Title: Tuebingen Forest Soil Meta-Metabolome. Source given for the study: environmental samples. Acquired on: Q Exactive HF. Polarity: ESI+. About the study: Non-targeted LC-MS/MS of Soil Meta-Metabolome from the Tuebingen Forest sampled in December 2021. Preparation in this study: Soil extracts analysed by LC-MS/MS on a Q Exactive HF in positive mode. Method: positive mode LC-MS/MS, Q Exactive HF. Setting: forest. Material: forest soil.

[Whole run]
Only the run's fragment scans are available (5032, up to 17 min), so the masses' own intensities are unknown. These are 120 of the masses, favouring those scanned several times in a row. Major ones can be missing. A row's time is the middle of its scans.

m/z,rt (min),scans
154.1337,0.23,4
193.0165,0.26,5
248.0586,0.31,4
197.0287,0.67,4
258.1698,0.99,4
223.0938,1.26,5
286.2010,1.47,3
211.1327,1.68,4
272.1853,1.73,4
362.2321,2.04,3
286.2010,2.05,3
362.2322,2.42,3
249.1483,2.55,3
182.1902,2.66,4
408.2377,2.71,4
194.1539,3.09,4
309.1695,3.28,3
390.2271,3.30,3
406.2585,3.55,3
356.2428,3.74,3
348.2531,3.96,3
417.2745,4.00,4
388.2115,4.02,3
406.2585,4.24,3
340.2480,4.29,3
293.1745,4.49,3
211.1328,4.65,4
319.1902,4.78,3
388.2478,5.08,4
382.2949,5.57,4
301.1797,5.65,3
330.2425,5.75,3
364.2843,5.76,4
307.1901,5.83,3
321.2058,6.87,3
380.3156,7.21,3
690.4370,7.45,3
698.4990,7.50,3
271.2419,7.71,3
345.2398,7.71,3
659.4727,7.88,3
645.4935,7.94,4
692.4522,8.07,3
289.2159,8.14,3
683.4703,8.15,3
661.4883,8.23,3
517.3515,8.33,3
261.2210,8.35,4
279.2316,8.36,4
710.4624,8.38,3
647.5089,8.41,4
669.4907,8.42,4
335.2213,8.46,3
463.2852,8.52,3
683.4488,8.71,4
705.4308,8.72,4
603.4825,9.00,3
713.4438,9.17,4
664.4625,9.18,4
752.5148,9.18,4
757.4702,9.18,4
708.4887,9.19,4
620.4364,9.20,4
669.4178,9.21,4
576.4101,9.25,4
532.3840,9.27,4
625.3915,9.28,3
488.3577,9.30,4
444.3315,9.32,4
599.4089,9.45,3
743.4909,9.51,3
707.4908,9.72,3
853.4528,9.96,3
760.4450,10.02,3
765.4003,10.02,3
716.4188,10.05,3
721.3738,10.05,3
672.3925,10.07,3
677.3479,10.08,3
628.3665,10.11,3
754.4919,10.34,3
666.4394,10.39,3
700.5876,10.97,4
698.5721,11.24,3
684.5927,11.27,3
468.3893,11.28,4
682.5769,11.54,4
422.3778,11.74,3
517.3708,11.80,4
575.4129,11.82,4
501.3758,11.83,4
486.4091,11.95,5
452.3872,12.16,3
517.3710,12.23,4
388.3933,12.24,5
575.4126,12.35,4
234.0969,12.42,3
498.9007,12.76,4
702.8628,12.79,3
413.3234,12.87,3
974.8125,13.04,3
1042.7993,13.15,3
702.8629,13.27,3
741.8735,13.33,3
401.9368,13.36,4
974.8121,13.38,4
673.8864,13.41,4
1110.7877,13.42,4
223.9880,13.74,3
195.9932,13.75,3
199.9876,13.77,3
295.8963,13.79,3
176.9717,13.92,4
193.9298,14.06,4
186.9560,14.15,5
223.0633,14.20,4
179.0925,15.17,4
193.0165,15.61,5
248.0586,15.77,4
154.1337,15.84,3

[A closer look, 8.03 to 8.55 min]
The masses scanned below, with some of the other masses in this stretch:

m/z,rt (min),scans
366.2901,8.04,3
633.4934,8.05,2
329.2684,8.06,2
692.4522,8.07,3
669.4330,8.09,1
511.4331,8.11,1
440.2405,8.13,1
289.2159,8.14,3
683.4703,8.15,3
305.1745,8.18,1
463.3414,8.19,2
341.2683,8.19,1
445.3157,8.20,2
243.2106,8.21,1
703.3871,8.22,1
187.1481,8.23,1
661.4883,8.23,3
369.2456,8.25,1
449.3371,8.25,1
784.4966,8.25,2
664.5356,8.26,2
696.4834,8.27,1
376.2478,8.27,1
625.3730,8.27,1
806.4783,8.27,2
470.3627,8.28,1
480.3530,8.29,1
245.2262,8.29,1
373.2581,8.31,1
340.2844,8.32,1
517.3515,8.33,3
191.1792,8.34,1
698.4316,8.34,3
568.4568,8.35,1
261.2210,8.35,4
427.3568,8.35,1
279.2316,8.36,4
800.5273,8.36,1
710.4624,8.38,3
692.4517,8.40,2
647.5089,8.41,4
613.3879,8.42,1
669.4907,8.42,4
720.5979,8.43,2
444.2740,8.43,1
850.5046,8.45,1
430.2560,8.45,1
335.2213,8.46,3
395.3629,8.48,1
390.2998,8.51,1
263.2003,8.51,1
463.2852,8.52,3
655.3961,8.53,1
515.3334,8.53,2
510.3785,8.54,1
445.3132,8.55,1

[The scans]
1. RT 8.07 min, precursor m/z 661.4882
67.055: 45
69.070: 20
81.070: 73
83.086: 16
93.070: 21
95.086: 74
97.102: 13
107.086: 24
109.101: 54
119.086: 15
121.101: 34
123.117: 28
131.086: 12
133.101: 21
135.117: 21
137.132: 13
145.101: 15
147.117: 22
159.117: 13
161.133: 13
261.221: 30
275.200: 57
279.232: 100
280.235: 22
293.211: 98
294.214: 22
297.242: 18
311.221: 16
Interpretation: Tentative formulas, best first: C36H69O10+, score 0.83. The first would be C36H68O10 as [M+H]+. Under C36H69O10+: assigned ions: 297.242 C18H33O3+, 293.211 C18H29O3+, 279.232 C18H31O2+, 275.200 C18H27O2+, 261.221 C18H29O+, 161.133 C12H17+, 137.132 C10H17+, 119.086 C9H11+, 109.101 C8H13+, 107.086 C8H11+, 97.102 C7H13+, 95.086 C7H11+, 93.070 C7H9+, 83.086 C6H11+, 81.070 C6H9+, 69.070 C5H9+, 67.055 C5H7+. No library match.

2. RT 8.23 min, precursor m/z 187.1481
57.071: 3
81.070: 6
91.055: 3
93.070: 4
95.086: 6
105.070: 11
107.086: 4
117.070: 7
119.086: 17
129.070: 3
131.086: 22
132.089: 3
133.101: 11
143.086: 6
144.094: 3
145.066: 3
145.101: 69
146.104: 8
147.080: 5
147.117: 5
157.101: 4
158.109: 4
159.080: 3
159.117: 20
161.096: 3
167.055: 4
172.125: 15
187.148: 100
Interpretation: Composition C14H19+; not identified further. Confidence 1.00.
Peak assignments:
- 187.148 C14H19+ (precursor)
- 172.125 C13H16+•
- 143.086 C11H11+ (C3H8 lost)
- 129.070 C10H9+ (C4H10 lost)
- 119.086 C9H11+ (C5H8 lost)
- 117.070 C9H9+ (C5H10 lost)
- 107.086 C8H11+ (C6H8 lost)
- 105.070 C8H9+ (C6H10 lost)
- 95.086 C7H11+ (C7H8 lost)
- 93.070 C7H9+ (C7H10 lost)
- 91.055 C7H7+ (C7H12 lost)
- 81.070 C6H9+
- 57.071 C4H9+

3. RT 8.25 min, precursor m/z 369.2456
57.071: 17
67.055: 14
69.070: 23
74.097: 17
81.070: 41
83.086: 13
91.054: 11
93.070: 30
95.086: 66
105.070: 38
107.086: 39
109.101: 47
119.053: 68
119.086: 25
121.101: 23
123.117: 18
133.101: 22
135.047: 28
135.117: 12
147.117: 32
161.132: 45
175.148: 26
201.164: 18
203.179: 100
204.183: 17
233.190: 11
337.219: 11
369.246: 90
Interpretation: Best ion formula, uncertain: C21H37O3S+. Confidence 0.77.
Peak assignments:
- 369.246 C21H37O3S+ (precursor)
- 233.190 C16H25O+
- 203.179 C15H23+
- 201.164 C15H21+
- 175.148 C13H19+
- 161.132 C12H17+
- 135.047 C5H11O2S+
- 119.086 C9H11+
- 119.053 C5H11OS+
- 109.101 C8H13+
- 107.086 C8H11+
- 105.070 C8H9+
- 95.086 C7H11+
- 93.070 C7H9+
- 91.054 C7H7+
- 83.086 C6H11+
- 81.070 C6H9+
- 69.070 C5H9+
- 67.055 C5H7+
- 57.071 C4H9+

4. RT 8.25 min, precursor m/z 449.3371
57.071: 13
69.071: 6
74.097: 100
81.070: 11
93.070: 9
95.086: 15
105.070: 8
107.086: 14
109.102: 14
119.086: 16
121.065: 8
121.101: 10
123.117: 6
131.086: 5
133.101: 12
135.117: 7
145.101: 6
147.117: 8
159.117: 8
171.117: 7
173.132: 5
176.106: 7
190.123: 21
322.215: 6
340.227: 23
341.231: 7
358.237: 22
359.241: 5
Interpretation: Best ion formula, uncertain: C26H45N2O4+. This ion alone may not settle the call. Confidence 0.73.
Peak assignments:
- 190.123 C12H16NO+
- 121.065 C8H9O+
- 119.086 C9H11+
- 109.102 C8H13+
- 107.086 C8H11+
- 105.070 C8H9+
- 95.086 C7H11+
- 93.070 C7H9+
- 81.070 C6H9+
- 74.097 C4H12N+
- 69.071 C5H9+
- 57.071 C4H9+

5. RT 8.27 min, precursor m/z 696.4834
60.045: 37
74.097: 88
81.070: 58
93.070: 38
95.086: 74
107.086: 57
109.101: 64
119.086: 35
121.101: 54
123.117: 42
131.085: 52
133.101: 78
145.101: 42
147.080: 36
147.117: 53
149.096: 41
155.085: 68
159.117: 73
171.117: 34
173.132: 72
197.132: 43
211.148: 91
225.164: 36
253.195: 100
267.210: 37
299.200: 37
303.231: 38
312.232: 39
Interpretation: Fragments with one fitting formula: 155.085 C12H11+, 119.086 C9H11+, 109.101 C8H13+, 107.086 C8H11+, 95.086 C7H11+, 93.070 C7H9+, 81.070 C6H9+, 74.097 C4H12N+. No formula scored well. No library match.

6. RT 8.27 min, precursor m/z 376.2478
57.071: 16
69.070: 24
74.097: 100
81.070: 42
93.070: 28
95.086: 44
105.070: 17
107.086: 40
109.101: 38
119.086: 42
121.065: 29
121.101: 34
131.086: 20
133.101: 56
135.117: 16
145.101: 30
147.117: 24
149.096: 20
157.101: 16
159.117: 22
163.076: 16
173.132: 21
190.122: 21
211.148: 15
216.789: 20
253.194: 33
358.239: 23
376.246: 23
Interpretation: Composition C22H34NO4+; not identified further. Confidence 1.00.
Peak assignments:
- 376.246 C22H34NO4+ (precursor)
- 358.239 C22H32NO3+ (H2O lost)
- 211.148 C16H19+
- 190.122 C12H16NO+
- 163.076 C10H11O2+
- 121.065 C8H9O+
- 119.086 C9H11+
- 109.101 C8H13+
- 107.086 C8H11+
- 105.070 C8H9+
- 95.086 C7H11+
- 93.070 C7H9+
- 81.070 C6H9+
- 74.097 C4H12N+
- 69.070 C5H9+
- 57.071 C4H9+

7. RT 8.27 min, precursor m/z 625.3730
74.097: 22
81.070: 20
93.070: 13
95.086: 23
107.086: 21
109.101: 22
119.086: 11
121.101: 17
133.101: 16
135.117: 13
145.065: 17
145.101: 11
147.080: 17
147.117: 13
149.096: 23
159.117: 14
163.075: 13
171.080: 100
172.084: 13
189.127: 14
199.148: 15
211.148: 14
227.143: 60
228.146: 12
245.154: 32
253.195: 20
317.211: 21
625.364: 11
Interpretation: Best ion formula, uncertain: C37H53O8+. Confidence 0.55.
Peak assignments:
- 317.211 C20H29O3+
- 253.195 C19H25+
- 245.154 C16H21O2+
- 227.143 C16H19O+
- 211.148 C16H19+
- 199.148 C15H19+
- 189.127 C13H17O+
- 171.080 C12H11O+
- 163.075 C10H11O2+
- 145.065 C10H9O+
- 119.086 C9H11+
- 109.101 C8H13+
- 107.086 C8H11+
- 95.086 C7H11+
- 93.070 C7H9+
- 81.070 C6H9+

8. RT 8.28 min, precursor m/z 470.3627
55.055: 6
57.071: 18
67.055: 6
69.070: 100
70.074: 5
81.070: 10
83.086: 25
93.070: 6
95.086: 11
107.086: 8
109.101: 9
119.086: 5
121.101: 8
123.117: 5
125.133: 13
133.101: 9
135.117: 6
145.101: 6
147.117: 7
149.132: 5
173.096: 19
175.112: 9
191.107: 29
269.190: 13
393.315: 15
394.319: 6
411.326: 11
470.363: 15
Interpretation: Composition C30H48NO3+; not identified further. Confidence 0.99. Class: Steroids and steroid derivatives.
Peak assignments:
- 470.363 C30H48NO3+ (precursor)
- 411.326 C28H43O2+ (C2H5NO lost)
- 393.315 C28H41O+ (C2H7NO2 lost)
- 269.190 C19H25O+
- 191.107 C12H15O2+
- 175.112 C12H15O+
- 173.096 C12H13O+
- 149.132 C11H17+
- 125.133 C9H17+
- 119.086 C9H11+
- 109.101 C8H13+
- 107.086 C8H11+
- 95.086 C7H11+
- 93.070 C7H9+
- 83.086 C6H11+
- 81.070 C6H9+
- 69.070 C5H9+
- 67.055 C5H7+
- 57.071 C4H9+
- 55.055 C4H7+

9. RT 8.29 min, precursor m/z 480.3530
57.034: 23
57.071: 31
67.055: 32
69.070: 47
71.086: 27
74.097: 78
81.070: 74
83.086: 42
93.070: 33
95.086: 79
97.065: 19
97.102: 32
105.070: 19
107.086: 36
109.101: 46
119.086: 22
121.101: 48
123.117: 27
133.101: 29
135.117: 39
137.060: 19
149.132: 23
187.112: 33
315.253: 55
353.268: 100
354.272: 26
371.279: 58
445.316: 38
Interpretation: Precursor loses H2O + NH3 to 445.316. Tentative formulas, best first: C24H50NO8+, score 0.74. Under C24H50NO8+: peaks explained: 445.316 C24H45O7+, 371.279 C21H39O5+, 353.268 C21H37O4+, 315.253 C18H35O4+, 187.112 C13H15O+, 149.132 C11H17+, 137.060 C8H9O2+, 119.086 C9H11+, 109.101 C8H13+, 107.086 C8H11+, 105.070 C8H9+, 97.102 C7H13+, 97.065 C6H9O+, 95.086 C7H11+, 93.070 C7H9+, 83.086 C6H11+, 81.070 C6H9+, 71.086 C5H11+, 69.070 C5H9+, 67.055 C5H7+, 57.071 C4H9+, 57.034 C3H5O+. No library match.

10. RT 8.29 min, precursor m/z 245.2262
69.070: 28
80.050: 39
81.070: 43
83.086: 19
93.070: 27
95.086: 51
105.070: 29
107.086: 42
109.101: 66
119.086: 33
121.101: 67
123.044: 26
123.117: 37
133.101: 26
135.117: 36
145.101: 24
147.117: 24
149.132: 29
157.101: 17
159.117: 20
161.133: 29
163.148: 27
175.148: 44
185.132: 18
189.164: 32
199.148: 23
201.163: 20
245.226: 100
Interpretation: Composition C18H29+; not identified further. Confidence 1.00.
Peak assignments:
- 245.226 C18H29+ (precursor)
- 201.163 C15H21+ (C3H8 lost)
- 189.164 C14H21+ (C4H8 lost)
- 175.148 C13H19+ (C5H10 lost)
- 163.148 C12H19+ (C6H10 lost)
- 161.133 C12H17+ (C6H12 lost)
- 149.132 C11H17+ (C7H12 lost)
- 119.086 C9H11+
- 109.101 C8H13+
- 107.086 C8H11+
- 105.070 C8H9+
- 95.086 C7H11+
- 93.070 C7H9+
- 83.086 C6H11+
- 81.070 C6H9+
- 69.070 C5H9+

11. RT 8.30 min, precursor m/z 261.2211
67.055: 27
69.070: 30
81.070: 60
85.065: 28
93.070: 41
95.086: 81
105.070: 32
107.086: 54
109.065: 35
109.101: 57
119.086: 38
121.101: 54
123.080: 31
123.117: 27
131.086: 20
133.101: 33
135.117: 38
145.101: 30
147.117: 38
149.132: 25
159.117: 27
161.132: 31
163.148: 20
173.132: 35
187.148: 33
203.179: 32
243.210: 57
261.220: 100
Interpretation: Composition C18H29O+; not identified further. Confidence 1.00.
Peak assignments:
- 261.220 C18H29O+ (precursor)
- 203.179 C15H23+ (C3H6O lost)
- 187.148 C14H19+ (C4H10O lost)
- 163.148 C12H19+ (C6H10O lost)
- 161.132 C12H17+
- 149.132 C11H17+
- 123.080 C8H11O+
- 119.086 C9H11+
- 109.101 C8H13+
- 109.065 C7H9O+
- 107.086 C8H11+
- 105.070 C8H9+
- 95.086 C7H11+
- 93.070 C7H9+
- 85.065 C5H9O+
- 81.070 C6H9+
- 69.070 C5H9+
- 67.055 C5H7+

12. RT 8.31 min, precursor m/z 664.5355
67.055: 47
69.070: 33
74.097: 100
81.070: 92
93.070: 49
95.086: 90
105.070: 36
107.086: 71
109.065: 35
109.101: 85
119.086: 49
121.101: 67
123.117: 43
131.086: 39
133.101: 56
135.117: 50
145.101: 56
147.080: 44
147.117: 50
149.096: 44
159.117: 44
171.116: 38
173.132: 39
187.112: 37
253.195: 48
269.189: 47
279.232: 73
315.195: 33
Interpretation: Composition C36H74NO9+; not identified further. This scan alone may not settle the call. Confidence 0.94.
Peak assignments:
- 315.195 C20H27O3+
- 279.232 C18H31O2+
- 269.189 C19H25O+
- 253.195 C19H25+
- 187.112 C13H15O+
- 119.086 C9H11+
- 109.101 C8H13+
- 109.065 C7H9O+
- 107.086 C8H11+
- 105.070 C8H9+
- 95.086 C7H11+
- 93.070 C7H9+
- 81.070 C6H9+
- 69.070 C5H9+
- 67.055 C5H7+

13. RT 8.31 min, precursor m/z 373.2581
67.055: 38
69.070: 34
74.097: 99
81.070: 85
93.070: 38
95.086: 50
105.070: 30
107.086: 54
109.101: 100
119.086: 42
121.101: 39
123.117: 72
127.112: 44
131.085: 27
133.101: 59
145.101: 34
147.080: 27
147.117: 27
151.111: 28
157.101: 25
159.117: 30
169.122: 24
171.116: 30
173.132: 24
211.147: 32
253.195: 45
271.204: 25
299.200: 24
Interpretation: Ion C20H37O6+, likely [M+H]+ of C20H36O6; structure open. Confidence 0.74.
Chance of each structure for C20H36O6 [M+H]+:
- 20% verbalactone, CCCCCC1CC(O)CC(=O)OC(CCCCC)CC(O)CC(=O)O1
- 4% CCC1OC(=O)CC(O)C(C)C(O)C(C)CC(C)C(=O)C(C)C(O)C1C
- 76% something else
Peak assignments:
- 253.195 C19H25+
- 169.122 C10H17O2+
- 151.111 C10H15O+
- 127.112 C8H15O+
- 119.086 C9H11+
- 109.101 C8H13+
- 107.086 C8H11+
- 105.070 C8H9+
- 95.086 C7H11+
- 93.070 C7H9+
- 81.070 C6H9+
- 69.070 C5H9+
- 67.055 C5H7+

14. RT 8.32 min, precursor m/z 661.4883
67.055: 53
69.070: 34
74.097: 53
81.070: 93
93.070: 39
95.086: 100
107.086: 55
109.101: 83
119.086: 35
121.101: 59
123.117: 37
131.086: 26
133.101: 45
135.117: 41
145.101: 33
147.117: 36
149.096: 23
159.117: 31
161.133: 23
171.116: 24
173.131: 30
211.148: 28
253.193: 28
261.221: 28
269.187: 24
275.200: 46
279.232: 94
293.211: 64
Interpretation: Fragments with one fitting formula: 161.133 C12H17+, 119.086 C9H11+, 109.101 C8H13+, 107.086 C8H11+, 95.086 C7H11+, 93.070 C7H9+, 81.070 C6H9+, 74.097 C4H12N+. No formula scored well. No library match.

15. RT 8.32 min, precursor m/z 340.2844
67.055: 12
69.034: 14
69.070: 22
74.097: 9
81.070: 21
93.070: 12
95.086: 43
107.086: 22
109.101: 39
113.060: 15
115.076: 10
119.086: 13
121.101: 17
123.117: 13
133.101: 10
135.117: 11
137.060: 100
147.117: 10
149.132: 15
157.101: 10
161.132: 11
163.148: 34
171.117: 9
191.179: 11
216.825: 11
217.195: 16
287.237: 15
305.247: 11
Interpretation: Ion C20H38NO3+, likely [M+NH4]+ of C20H34O3; structure open. Confidence 0.93.
Peak assignments:
- 305.247 C20H33O2+ (H2O + NH3 lost)
- 287.237 C20H31O+ (2 H2O + NH3 lost)
- 191.179 C14H23+
- 163.148 C12H19+
- 161.132 C12H17+
- 149.132 C11H17+
- 137.060 C8H9O2+
- 119.086 C9H11+
- 115.076 C6H11O2+
- 113.060 C6H9O2+
- 109.101 C8H13+
- 107.086 C8H11+
- 95.086 C7H11+
- 93.070 C7H9+
- 81.070 C6H9+
- 69.070 C5H9+
- 69.034 C4H5O+
- 67.055 C5H7+

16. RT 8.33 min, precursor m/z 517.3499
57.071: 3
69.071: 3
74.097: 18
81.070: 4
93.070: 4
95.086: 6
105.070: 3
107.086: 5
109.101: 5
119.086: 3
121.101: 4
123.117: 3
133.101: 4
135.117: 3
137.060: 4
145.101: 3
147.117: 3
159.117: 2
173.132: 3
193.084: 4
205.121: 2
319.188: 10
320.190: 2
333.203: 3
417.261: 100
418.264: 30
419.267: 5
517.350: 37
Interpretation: Best ion formula, uncertain: C31H49O6+. This scan alone may not settle the call.

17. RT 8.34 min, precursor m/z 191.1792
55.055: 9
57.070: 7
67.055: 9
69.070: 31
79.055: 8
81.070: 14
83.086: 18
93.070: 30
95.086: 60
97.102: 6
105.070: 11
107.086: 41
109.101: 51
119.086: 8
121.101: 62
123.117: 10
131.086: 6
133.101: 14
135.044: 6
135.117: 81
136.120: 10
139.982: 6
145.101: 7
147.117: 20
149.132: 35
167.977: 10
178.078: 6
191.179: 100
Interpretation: Composition C14H23+; not identified further. Confidence 1.00.
Peak assignments:
- 191.179 C14H23+ (precursor)
- 149.132 C11H17+ (C3H6 lost)
- 119.086 C9H11+ (C5H12 lost)
- 109.101 C8H13+ (C6H10 lost)
- 107.086 C8H11+ (C6H12 lost)
- 105.070 C8H9+ (C6H14 lost)
- 97.102 C7H13+ (C7H10 lost)
- 95.086 C7H11+ (C7H12 lost)
- 93.070 C7H9+ (C7H14 lost)
- 83.086 C6H11+
- 81.070 C6H9+
- 79.055 C6H7+
- 69.070 C5H9+
- 67.055 C5H7+
- 57.070 C4H9+
- 55.055 C4H7+

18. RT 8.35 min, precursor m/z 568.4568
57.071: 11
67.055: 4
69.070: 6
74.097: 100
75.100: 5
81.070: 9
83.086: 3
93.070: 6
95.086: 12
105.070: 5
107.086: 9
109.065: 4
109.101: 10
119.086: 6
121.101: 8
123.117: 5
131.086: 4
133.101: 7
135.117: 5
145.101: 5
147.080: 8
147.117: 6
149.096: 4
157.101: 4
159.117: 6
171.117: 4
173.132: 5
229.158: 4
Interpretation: Best ion formula, uncertain: C33H62NO6+. Confidence 0.65.
Peak assignments:
- 119.086 C9H11+
- 109.101 C8H13+
- 109.065 C7H9O+
- 107.086 C8H11+
- 105.070 C8H9+
- 95.086 C7H11+
- 93.070 C7H9+
- 81.070 C6H9+
- 69.070 C5H9+
- 67.055 C5H7+
- 57.071 C4H9+

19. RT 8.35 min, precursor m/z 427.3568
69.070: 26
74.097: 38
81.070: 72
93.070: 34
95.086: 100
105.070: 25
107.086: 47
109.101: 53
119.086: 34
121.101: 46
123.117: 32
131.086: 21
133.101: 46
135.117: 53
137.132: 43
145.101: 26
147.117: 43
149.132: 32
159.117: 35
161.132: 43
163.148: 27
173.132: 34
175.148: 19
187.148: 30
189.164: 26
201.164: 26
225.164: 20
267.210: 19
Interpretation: Composition C29H47O2+; not identified further. Confidence 0.97.
Peak assignments:
- 225.164 C17H21+
- 201.164 C15H21+
- 189.164 C14H21+
- 187.148 C14H19+
- 175.148 C13H19+
- 163.148 C12H19+
- 161.132 C12H17+
- 149.132 C11H17+
- 137.132 C10H17+
- 119.086 C9H11+
- 109.101 C8H13+
- 107.086 C8H11+
- 105.070 C8H9+
- 95.086 C7H11+
- 93.070 C7H9+
- 81.070 C6H9+
- 69.070 C5H9+

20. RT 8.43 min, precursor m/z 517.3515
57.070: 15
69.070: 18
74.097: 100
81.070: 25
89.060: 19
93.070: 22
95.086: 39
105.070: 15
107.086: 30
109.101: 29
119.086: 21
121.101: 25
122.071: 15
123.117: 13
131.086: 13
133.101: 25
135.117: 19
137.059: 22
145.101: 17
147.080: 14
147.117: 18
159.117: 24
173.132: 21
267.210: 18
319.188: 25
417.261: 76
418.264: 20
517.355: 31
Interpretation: Best ion formula, uncertain: C31H49O6+. Confidence 0.79.
Peak assignments:
- 517.355 C31H49O6+ (precursor)
- 267.210 C20H27+
- 137.059 C8H9O2+
- 119.086 C9H11+
- 109.101 C8H13+
- 107.086 C8H11+
- 105.070 C8H9+
- 95.086 C7H11+
- 93.070 C7H9+
- 81.070 C6H9+
- 69.070 C5H9+
- 57.070 C4H9+

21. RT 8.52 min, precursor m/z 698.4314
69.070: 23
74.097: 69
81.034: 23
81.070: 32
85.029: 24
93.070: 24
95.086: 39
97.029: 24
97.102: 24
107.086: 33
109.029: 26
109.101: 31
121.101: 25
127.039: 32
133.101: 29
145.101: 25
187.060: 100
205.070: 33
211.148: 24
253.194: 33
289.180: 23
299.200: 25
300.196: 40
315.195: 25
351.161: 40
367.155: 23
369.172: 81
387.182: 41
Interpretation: Best ion formula, uncertain: C33H64NO14+. Confidence 0.79.
Peak assignments:
- 367.155 C22H23O5+
- 315.195 C20H27O3+
- 300.196 C19H26NO2+
- 289.180 C18H25O3+
- 211.148 C16H19+
- 205.070 C8H13O6+
- 187.060 C8H11O5+
- 127.039 C6H7O3+
- 109.101 C8H13+
- 109.029 C6H5O2+
- 107.086 C8H11+
- 97.102 C7H13+
- 97.029 C5H5O2+
- 95.086 C7H11+
- 93.070 C7H9+
- 85.029 C4H5O2+
- 81.070 C6H9+
- 81.034 C5H5O+
- 69.070 C5H9+

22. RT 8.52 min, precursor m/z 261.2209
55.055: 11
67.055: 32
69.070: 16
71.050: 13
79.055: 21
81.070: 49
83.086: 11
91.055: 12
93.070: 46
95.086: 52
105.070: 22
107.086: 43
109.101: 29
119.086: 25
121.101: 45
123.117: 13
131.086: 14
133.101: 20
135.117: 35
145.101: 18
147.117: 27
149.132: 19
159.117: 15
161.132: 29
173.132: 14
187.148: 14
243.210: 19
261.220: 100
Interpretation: Composition C18H29O+; not identified further. Confidence 1.00.
Peak assignments:
- 261.220 C18H29O+ (precursor)
- 243.210 C18H27+ (H2O lost)
- 187.148 C14H19+ (C4H10O lost)
- 161.132 C12H17+
- 149.132 C11H17+
- 119.086 C9H11+
- 109.101 C8H13+
- 107.086 C8H11+
- 105.070 C8H9+
- 95.086 C7H11+
- 93.070 C7H9+
- 91.055 C7H7+
- 83.086 C6H11+
- 81.070 C6H9+
- 79.055 C6H7+
- 71.050 C4H7O+
- 69.070 C5H9+
- 67.055 C5H7+
- 55.055 C4H7+

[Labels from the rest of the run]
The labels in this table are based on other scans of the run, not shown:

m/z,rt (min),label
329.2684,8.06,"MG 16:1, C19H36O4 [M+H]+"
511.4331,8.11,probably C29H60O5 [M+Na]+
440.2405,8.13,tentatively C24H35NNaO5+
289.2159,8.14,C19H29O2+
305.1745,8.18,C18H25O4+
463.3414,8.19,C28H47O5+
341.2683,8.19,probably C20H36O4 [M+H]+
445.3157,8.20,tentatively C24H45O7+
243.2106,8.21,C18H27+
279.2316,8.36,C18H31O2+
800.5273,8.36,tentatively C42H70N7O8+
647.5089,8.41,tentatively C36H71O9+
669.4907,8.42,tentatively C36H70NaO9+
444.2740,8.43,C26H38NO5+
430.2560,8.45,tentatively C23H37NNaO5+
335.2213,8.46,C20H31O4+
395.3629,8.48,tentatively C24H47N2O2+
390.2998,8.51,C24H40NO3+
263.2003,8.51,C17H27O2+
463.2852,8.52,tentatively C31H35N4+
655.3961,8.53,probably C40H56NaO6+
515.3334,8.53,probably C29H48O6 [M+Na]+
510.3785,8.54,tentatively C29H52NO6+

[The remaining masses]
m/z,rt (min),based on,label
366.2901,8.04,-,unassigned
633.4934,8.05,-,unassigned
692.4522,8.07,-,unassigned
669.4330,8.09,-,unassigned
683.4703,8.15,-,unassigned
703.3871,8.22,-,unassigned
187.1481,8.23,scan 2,C14H19+
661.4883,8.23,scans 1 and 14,unassigned
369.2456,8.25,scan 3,tentatively C21H37O3S+
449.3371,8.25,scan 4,tentatively C26H45N2O4+
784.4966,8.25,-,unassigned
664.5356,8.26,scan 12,probably C36H74NO9+
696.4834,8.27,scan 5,unassigned
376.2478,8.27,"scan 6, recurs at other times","C22H34NO4+ (perhaps background, or a peak's tail)"
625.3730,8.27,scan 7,tentatively C37H53O8+
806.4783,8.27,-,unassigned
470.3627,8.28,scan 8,C30H48NO3+
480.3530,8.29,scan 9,unassigned
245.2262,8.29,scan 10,C18H29+
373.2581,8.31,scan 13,probably C20H36O6 [M+H]+
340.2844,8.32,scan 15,probably C20H34O3 [M+NH4]+
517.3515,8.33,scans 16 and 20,tentatively C31H49O6+
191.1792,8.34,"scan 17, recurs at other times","C14H23+ (perhaps background, or a peak's tail)"
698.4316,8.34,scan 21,tentatively C33H64NO14+
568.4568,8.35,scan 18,tentatively C33H62NO6+
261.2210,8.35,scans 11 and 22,C18H29O+
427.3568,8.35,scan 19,C29H47O2+
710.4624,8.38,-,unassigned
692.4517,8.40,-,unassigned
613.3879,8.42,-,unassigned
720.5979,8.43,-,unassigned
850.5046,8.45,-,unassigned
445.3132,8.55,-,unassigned